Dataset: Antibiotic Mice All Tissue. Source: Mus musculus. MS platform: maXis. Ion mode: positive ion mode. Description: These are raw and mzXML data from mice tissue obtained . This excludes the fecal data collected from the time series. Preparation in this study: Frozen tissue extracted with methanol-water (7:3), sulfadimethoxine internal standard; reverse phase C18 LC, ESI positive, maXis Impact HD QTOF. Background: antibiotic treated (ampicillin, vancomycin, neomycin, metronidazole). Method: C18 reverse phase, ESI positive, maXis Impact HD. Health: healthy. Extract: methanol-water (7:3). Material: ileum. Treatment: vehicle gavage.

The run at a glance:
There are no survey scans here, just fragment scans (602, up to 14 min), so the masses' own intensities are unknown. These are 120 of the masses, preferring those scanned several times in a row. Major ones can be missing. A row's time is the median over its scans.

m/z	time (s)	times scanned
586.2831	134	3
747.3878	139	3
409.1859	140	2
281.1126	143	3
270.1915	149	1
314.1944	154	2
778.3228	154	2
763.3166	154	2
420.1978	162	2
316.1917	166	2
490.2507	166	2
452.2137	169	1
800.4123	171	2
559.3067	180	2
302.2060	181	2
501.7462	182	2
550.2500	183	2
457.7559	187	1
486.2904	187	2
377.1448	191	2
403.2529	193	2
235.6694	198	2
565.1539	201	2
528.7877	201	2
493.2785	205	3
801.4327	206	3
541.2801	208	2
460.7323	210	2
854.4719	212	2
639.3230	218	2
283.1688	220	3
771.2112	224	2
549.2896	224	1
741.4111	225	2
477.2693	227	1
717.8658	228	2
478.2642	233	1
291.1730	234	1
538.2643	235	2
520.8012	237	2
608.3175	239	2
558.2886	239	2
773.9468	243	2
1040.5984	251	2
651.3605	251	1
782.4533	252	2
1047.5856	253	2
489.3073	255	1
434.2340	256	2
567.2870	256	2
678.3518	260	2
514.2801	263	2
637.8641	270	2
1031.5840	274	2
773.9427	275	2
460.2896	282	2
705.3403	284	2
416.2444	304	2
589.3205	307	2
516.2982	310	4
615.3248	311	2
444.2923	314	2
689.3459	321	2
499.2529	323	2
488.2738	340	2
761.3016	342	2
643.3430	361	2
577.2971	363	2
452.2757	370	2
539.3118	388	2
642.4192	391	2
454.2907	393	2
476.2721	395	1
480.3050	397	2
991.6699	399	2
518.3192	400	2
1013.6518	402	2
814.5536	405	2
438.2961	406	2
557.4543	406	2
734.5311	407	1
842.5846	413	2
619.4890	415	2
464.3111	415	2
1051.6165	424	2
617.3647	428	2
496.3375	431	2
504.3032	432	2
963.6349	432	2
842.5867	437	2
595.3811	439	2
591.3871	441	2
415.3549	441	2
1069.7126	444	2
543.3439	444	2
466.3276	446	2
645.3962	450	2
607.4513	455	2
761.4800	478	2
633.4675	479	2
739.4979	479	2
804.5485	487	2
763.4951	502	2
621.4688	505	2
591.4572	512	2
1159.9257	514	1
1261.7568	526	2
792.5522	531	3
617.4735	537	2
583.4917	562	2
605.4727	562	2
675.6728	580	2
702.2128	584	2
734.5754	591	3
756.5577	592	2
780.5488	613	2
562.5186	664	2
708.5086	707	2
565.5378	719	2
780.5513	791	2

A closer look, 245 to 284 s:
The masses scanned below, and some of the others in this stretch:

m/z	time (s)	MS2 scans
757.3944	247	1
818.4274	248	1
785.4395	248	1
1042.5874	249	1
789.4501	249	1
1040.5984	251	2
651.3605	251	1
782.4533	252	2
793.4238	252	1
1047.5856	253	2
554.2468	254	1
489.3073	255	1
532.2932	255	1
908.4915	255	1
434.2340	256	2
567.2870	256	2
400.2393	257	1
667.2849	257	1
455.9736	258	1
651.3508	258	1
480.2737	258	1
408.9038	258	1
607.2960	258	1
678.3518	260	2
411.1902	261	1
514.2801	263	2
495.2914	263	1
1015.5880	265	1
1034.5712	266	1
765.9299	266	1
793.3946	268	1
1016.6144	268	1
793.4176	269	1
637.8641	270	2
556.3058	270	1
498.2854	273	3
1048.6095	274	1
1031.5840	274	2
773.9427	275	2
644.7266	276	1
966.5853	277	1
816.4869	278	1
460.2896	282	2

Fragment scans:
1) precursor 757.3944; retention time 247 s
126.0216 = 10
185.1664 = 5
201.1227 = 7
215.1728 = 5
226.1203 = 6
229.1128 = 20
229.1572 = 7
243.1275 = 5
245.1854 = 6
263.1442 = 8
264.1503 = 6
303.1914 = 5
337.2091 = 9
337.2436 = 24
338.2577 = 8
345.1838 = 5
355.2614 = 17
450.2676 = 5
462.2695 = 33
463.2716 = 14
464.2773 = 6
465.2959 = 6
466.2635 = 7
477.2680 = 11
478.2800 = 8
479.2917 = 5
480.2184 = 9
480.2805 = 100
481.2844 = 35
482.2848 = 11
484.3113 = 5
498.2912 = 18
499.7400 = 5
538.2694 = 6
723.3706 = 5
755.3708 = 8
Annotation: No annotation.

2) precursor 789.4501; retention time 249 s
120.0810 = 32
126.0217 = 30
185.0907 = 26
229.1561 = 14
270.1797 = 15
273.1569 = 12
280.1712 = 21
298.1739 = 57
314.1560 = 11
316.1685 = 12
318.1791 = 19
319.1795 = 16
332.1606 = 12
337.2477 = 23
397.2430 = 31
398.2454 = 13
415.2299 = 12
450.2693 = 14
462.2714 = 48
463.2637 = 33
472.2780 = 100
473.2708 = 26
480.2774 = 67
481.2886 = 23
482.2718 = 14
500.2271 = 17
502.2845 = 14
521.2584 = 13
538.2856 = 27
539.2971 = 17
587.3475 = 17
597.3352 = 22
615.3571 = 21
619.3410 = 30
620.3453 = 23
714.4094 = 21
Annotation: Ion C38H61N8O10+, likely [M+H]+ of C38H60N8O10; structure open. A better scan would help confirm this. Confidence 0.82.
Peak formulas, by exact mass: 120.0810 = C8H10N+; 185.0907 = C8H13N2O3+; 229.1561 = C14H19N3+•; 270.1797 = C13H24N3O3+; 273.1569 = C12H17N8+; 280.1712 = C8H22N7O4+; 298.1739 = C14H24N3O4+; 318.1791 = C17H24N3O3+; 319.1795 = C21H23N2O+; 337.2477 = C19H33N2O3+; 500.2271 = C27H34NO8+; 521.2584 = C25H37N4O8+; 714.4094 = C37H56N5O9+

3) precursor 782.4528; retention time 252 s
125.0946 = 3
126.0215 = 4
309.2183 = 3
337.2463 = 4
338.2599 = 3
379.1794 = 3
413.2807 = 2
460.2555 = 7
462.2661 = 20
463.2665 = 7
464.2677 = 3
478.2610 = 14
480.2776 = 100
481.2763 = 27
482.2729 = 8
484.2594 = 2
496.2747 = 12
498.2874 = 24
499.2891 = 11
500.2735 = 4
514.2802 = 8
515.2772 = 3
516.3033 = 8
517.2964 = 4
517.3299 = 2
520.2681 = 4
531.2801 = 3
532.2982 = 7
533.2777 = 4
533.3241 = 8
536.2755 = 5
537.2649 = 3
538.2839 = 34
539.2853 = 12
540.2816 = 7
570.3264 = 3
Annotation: Ion formula probably C41H68NO11S+. A better scan would help confirm this. Confidence 0.63.
Peak formulas, by exact mass: 126.0215 = C2H8NO3S+; 481.2763 = C26H41O8+; 482.2729 = C25H40NO8+; 496.2747 = C22H42NO11+; 533.3241 = C31H49O5S+; 538.2839 = C28H44NO7S+
Chance of each structure for C41H67NO11S [M+H]+: CC(CCC(=O)NCCS(=O)(=O)O)C1CCC2C3C(OC4OC5OC6(C)CCC7C(C)CCC(C4C)C57OO6)CC4CC(O)CCC4(C)C3CC(O)C12C, p=0.09; CC(CCC(=O)NCCS(=O)(=O)O)C1CCC2C3C(O)CC4CC(OC5OC6OC7(C)CCC8C(C)CCC(C5C)C68OO7)CCC4(C)C3CC(O)C12C, p=0.09; CC(CCC(=O)NCCS(=O)(=O)O)C1CCC2C3C(O)C(O)C4CC(OC5OC6OC7(C)CCC8C(C)CCC(C5C)C68OO7)CCC4(C)C3CCC12C, p=0.07; something else, p=0.75

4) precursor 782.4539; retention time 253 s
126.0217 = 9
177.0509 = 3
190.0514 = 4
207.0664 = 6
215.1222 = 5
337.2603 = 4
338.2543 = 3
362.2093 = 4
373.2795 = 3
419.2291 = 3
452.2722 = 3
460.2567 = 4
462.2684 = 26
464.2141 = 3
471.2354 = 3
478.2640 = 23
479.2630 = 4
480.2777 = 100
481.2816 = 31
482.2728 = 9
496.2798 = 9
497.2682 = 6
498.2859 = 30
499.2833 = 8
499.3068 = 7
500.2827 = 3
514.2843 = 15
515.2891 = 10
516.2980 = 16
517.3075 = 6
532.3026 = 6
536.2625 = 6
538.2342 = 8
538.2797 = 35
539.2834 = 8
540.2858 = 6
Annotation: Ion formula probably C41H68NO11S+. Confidence 0.68.
Peak formulas, by exact mass: 126.0217 = C2H8NO3S+; 478.2640 = C22H40NO10+; 482.2728 = C25H40NO8+; 499.2833 = C30H43O4S+; 514.2843 = C26H44NO7S+; 516.2980 = C26H46NO7S+; 538.2797 = C28H44NO7S+
Chance of each structure for C41H67NO11S [M+H]+: CC(CCC(=O)NCCS(=O)(=O)O)C1CCC2C3C(O)C(O)C4CC(OC5OC6OC7(C)CCC8C(C)CCC(C5C)C68OO7)CCC4(C)C3CCC12C, p=0.11; CC(CCC(=O)NCCS(=O)(=O)O)C1CCC2C3C(OC4OC5OC6(C)CCC7C(C)CCC(C4C)C57OO6)CC4CC(O)CCC4(C)C3CC(O)C12C, p=0.10; CC(CCC(=O)NCCS(=O)(=O)O)C1CCC2C3C(O)CC4CC(OC5OC6OC7(C)CCC8C(C)CCC(C5C)C68OO7)CCC4(C)C3CC(O)C12C, p=0.08; something else, p=0.71

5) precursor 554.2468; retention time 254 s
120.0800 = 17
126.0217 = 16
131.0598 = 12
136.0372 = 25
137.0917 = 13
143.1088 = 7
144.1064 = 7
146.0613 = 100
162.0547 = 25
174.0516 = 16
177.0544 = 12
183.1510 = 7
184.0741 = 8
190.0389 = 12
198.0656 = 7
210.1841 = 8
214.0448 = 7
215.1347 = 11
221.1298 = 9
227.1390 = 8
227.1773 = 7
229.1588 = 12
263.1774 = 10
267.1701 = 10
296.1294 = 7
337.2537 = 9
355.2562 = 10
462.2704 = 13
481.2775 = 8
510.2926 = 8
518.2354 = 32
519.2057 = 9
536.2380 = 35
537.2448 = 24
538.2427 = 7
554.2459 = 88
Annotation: Precursor loses H2O to 536.2380. Low-mass fragments fit 131.0598 C8H7N2+, 120.0800 C8H10N+.

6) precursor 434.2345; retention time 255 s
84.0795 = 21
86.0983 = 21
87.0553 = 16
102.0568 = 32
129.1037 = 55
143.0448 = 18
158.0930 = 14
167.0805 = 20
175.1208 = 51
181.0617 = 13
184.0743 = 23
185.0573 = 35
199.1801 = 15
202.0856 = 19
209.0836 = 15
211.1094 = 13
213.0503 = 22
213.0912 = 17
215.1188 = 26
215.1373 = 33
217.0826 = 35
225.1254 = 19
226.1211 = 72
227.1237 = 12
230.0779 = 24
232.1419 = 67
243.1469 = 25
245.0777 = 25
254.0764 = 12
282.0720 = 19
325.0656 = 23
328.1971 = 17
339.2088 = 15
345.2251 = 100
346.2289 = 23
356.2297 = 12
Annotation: Low-mass fragments fit 87.0553 C3H7N2O+, 84.0795 C5H10N+.

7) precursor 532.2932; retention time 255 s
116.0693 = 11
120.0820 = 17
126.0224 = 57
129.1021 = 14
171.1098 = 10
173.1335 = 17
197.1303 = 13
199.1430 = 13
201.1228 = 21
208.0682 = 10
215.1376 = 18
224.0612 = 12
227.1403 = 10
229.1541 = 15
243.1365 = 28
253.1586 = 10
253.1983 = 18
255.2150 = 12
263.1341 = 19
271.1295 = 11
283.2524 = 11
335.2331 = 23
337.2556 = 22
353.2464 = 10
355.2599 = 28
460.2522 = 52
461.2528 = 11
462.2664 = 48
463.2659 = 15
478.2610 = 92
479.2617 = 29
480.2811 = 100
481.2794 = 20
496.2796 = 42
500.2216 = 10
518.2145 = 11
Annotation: Ion C26H46NO8S+, likely [M+H]+ of C26H45NO8S; structure open.

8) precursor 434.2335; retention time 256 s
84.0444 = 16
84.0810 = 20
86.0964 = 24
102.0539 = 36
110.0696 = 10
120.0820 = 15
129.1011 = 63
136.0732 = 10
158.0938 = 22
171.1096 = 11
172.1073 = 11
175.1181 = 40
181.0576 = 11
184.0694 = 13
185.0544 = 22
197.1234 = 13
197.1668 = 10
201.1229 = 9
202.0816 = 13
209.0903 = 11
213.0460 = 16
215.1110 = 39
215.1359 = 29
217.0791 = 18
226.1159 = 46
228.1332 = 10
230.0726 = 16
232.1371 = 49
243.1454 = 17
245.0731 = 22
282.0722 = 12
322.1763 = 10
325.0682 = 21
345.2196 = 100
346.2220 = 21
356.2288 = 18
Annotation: Low-mass fragments fit 102.0539 C4H8NO2+, 86.0964 C5H12N+, 84.0810 C5H10N+, 84.0444 C4H6NO+.

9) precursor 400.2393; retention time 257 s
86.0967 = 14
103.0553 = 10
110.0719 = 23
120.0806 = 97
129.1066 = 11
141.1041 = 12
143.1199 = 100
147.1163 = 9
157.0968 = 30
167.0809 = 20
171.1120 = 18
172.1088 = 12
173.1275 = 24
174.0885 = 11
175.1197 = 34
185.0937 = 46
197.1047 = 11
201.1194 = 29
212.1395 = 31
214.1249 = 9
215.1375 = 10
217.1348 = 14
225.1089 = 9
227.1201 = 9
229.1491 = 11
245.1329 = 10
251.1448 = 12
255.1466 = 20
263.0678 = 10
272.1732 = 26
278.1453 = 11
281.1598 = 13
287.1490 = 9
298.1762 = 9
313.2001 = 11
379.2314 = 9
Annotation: Low-mass fragments fit 147.1163 C11H15+, 120.0806 C8H10N+, 86.0967 C5H12N+.

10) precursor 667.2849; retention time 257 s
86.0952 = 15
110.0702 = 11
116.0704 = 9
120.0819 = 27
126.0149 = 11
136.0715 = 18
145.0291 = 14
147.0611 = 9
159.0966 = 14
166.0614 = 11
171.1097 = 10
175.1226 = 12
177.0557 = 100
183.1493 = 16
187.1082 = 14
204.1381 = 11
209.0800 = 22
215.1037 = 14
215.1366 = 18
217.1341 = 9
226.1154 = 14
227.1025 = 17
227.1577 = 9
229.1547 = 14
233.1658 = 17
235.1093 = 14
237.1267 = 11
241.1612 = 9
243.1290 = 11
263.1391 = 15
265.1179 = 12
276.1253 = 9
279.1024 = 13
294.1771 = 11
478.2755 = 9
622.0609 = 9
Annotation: Ion formula probably C35H43N2O11+. A better scan would help confirm this. Confidence 0.73.
Peak formulas, by exact mass: 86.0952 = C5H12N+; 116.0704 = C5H10NO2+; 166.0614 = C9H10O3+•; 175.1226 = C11H15N2+; 177.0557 = C13H7N+•; 183.1493 = C10H19N2O+; 187.1082 = C8H15N2O3+; 204.1381 = C13H18NO+; 209.0800 = C11H13O4+; 217.1341 = C13H17N2O+; 227.1025 = C10H15N2O4+; 229.1547 = C11H21N2O3+; 235.1093 = C17H15O+; 237.1267 = C17H17O+; 263.1391 = C14H19N2O3+; 265.1179 = C13H17N2O4+; 279.1024 = C21H13N+•

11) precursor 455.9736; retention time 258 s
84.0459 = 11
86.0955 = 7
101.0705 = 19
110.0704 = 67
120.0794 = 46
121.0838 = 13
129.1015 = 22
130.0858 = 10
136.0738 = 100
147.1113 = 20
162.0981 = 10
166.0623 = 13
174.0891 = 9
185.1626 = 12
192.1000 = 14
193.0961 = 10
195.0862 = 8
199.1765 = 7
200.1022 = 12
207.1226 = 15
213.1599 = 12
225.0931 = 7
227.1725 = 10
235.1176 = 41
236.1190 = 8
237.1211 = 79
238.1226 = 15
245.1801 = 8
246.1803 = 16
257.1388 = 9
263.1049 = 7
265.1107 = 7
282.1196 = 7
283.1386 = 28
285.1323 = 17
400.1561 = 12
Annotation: Low-mass fragments fit 147.1113 C6H15N2O2+, 110.0704 C5H8N3+, 101.0705 C4H9N2O+, 86.0955 C5H12N+.

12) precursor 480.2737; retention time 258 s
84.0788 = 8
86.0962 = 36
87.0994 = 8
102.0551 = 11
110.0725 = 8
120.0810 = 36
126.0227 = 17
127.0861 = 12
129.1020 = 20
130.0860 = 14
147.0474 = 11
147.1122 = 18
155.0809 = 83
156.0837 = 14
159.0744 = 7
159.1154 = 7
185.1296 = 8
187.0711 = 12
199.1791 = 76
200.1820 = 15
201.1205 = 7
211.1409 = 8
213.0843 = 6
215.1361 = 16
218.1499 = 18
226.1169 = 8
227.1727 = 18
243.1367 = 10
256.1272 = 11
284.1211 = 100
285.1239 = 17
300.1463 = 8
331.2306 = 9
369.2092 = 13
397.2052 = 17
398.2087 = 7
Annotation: Ion formula probably C26H42NO5S+. A better scan would help confirm this. Some main peaks are unassigned, so the spectrum may be mixed.

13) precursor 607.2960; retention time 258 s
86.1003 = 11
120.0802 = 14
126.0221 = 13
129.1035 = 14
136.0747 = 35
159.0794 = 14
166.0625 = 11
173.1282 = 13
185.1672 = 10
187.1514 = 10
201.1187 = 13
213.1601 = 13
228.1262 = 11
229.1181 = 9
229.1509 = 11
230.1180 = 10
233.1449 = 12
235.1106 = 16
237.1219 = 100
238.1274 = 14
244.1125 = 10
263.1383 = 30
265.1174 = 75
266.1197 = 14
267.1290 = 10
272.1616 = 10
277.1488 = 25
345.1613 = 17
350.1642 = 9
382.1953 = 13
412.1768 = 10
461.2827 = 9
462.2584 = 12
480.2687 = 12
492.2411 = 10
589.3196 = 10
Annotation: Low-mass fragments fit 120.0802 C8H10N+.

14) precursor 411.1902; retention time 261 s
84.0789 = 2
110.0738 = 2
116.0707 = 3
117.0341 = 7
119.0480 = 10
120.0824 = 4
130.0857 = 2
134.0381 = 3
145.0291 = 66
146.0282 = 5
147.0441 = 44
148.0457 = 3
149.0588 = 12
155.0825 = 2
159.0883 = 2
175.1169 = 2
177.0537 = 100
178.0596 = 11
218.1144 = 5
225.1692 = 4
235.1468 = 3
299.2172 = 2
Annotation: Likely COc1cc(C=CC(=O)NCCCCNC(=O)C=Cc2ccc(O)cc2)ccc1O (C23H26N2O5, [M+H]+). Confidence 0.77. Likely class: Cinnamic acids and derivatives.
Peak formulas, by exact mass: 117.0341 = C8H5O+; 119.0480 = C8H7O+ from *C=Cc1ccc(O)cc1; 147.0441 = C9H7O2+ coumaroyl acylium; 149.0588 = C9H9O2+; 177.0537 = C10H9O3+ feruloyl acylium
Chance of each structure for C23H26N2O5 [M+H]+: COc1cc(C=CC(=O)NCCCCNC(=O)C=Cc2ccc(O)cc2)ccc1O, p=0.77; something else, p=0.23

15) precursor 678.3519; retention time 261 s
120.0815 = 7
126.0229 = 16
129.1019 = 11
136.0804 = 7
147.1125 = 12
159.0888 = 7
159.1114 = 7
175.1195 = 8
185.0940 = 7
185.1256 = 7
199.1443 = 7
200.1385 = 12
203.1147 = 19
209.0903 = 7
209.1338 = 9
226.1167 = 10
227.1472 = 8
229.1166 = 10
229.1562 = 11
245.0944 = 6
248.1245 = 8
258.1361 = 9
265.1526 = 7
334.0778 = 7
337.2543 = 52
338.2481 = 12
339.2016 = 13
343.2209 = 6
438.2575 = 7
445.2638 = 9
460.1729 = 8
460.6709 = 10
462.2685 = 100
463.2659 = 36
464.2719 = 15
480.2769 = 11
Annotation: Ion formula probably C32H56NO12S+. A better scan would help confirm this. Confidence 0.73.
Peak formulas, by exact mass: 209.1338 = C13H21S+; 245.0944 = C18H13O+; 337.2543 = C21H37OS+; 339.2016 = C15H31O8+; 445.2638 = C19H41O11+; 462.2685 = C22H40NO9+; 463.2659 = C26H39O7+
Chance of each structure for C32H55NO12S [M+H]+: CC(CCC(=O)NCCS(=O)(=O)O)C1CCC2C3C(O)CC4CC(OC5OC(CO)C(O)C(O)C5O)CCC4(C)C3CC(O)C12C, p=0.34; something else, p=0.66

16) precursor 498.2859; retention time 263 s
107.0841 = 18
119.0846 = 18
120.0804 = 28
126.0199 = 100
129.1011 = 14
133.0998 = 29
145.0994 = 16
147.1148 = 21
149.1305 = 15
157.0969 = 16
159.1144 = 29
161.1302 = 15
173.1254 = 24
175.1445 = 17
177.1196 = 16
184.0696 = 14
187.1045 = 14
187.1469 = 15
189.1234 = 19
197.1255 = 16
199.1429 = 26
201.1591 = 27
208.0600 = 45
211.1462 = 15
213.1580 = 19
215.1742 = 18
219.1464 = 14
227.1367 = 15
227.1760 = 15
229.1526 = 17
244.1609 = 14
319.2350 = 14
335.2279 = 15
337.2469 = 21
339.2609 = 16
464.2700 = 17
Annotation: Ion formula C26H44NO6S+; adduct and structure open. Some main peaks are unassigned, so the spectrum may be mixed.

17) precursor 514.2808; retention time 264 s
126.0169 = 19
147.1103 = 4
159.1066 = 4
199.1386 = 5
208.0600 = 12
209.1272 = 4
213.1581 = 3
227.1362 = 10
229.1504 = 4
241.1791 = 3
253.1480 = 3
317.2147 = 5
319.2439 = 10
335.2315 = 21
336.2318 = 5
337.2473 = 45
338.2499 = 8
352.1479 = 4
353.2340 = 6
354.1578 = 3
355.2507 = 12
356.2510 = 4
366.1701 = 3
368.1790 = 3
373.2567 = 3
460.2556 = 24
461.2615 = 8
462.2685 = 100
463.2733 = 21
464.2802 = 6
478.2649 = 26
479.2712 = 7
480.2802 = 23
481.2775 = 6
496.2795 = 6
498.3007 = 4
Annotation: Ion formula C26H44NO7S+; adduct and structure open. A better scan would help confirm this.

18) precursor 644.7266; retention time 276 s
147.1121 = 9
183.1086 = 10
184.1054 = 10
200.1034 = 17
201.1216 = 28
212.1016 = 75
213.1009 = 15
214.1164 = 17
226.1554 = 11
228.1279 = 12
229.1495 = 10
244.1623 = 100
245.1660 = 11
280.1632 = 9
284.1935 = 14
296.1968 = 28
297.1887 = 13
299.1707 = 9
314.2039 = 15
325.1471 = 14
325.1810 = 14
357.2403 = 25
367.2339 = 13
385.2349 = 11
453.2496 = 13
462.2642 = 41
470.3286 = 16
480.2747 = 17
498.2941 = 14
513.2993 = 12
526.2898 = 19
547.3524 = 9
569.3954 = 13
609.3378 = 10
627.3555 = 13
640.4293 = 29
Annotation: Low-mass fragments fit 147.1121 C6H15N2O2+.

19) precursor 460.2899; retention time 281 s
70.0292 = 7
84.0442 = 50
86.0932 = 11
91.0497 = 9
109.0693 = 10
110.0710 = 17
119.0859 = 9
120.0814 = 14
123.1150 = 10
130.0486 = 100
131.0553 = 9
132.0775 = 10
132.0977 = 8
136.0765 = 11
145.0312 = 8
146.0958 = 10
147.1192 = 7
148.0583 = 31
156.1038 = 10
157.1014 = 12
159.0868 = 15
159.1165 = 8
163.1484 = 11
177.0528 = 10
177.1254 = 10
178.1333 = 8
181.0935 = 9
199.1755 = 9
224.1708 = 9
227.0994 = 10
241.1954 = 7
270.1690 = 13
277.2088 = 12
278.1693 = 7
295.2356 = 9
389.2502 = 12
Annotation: Ion C23H42NO8+, likely [M+H]+ of C23H41NO8; structure open. Confidence 0.76. Likely class: Carboxylic acids and derivatives. A better scan would help confirm this.
Peak formulas, by exact mass: 70.0292 = C3H4NO+; 84.0442 = C4H6NO+; 119.0859 = C9H11+; 120.0814 = C8H10N+; 130.0486 = C5H8NO3+; 146.0958 = C10H12N+; 157.1014 = C12H13+; 159.1165 = C12H15+; 163.1484 = C12H19+; 177.0528 = C10H9O3+; 241.1954 = C18H25+; 270.1690 = C14H24NO4+; 389.2502 = C20H37O7+

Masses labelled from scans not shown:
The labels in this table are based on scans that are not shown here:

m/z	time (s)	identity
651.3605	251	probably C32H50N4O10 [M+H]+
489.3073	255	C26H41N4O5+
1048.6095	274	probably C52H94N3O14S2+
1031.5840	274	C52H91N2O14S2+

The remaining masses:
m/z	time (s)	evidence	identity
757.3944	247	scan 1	unknown
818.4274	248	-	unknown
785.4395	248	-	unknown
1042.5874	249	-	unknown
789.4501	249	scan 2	probably C38H60N8O10 [M+H]+
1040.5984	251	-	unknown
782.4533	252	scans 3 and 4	tentatively C41H68NO11S+
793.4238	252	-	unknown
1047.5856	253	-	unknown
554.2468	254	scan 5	unknown
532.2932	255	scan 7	probably C26H45NO8S [M+H]+
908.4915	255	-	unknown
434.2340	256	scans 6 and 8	unknown
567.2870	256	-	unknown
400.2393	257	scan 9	unknown
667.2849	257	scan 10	tentatively C35H43N2O11+
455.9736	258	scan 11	unknown
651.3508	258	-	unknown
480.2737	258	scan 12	tentatively C26H42NO5S+ (the spectrum may be mixed)
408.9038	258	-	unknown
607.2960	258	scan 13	unknown
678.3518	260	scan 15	tentatively C32H56NO12S+
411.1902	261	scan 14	likely COc1cc(C=CC(=O)NCCCCNC(=O)C=Cc2ccc(O)cc2)ccc1O, C23H26N2O5 [M+H]+
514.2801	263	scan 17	probably C26H44NO7S+
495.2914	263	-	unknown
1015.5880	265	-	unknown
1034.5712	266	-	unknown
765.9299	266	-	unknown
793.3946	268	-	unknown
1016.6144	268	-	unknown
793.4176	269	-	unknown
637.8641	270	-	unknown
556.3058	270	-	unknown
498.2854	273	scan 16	probably C26H44NO6S+ (the spectrum may be mixed)
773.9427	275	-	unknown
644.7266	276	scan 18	unknown
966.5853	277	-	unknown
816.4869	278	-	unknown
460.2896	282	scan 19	probably C23H41NO8 [M+H]+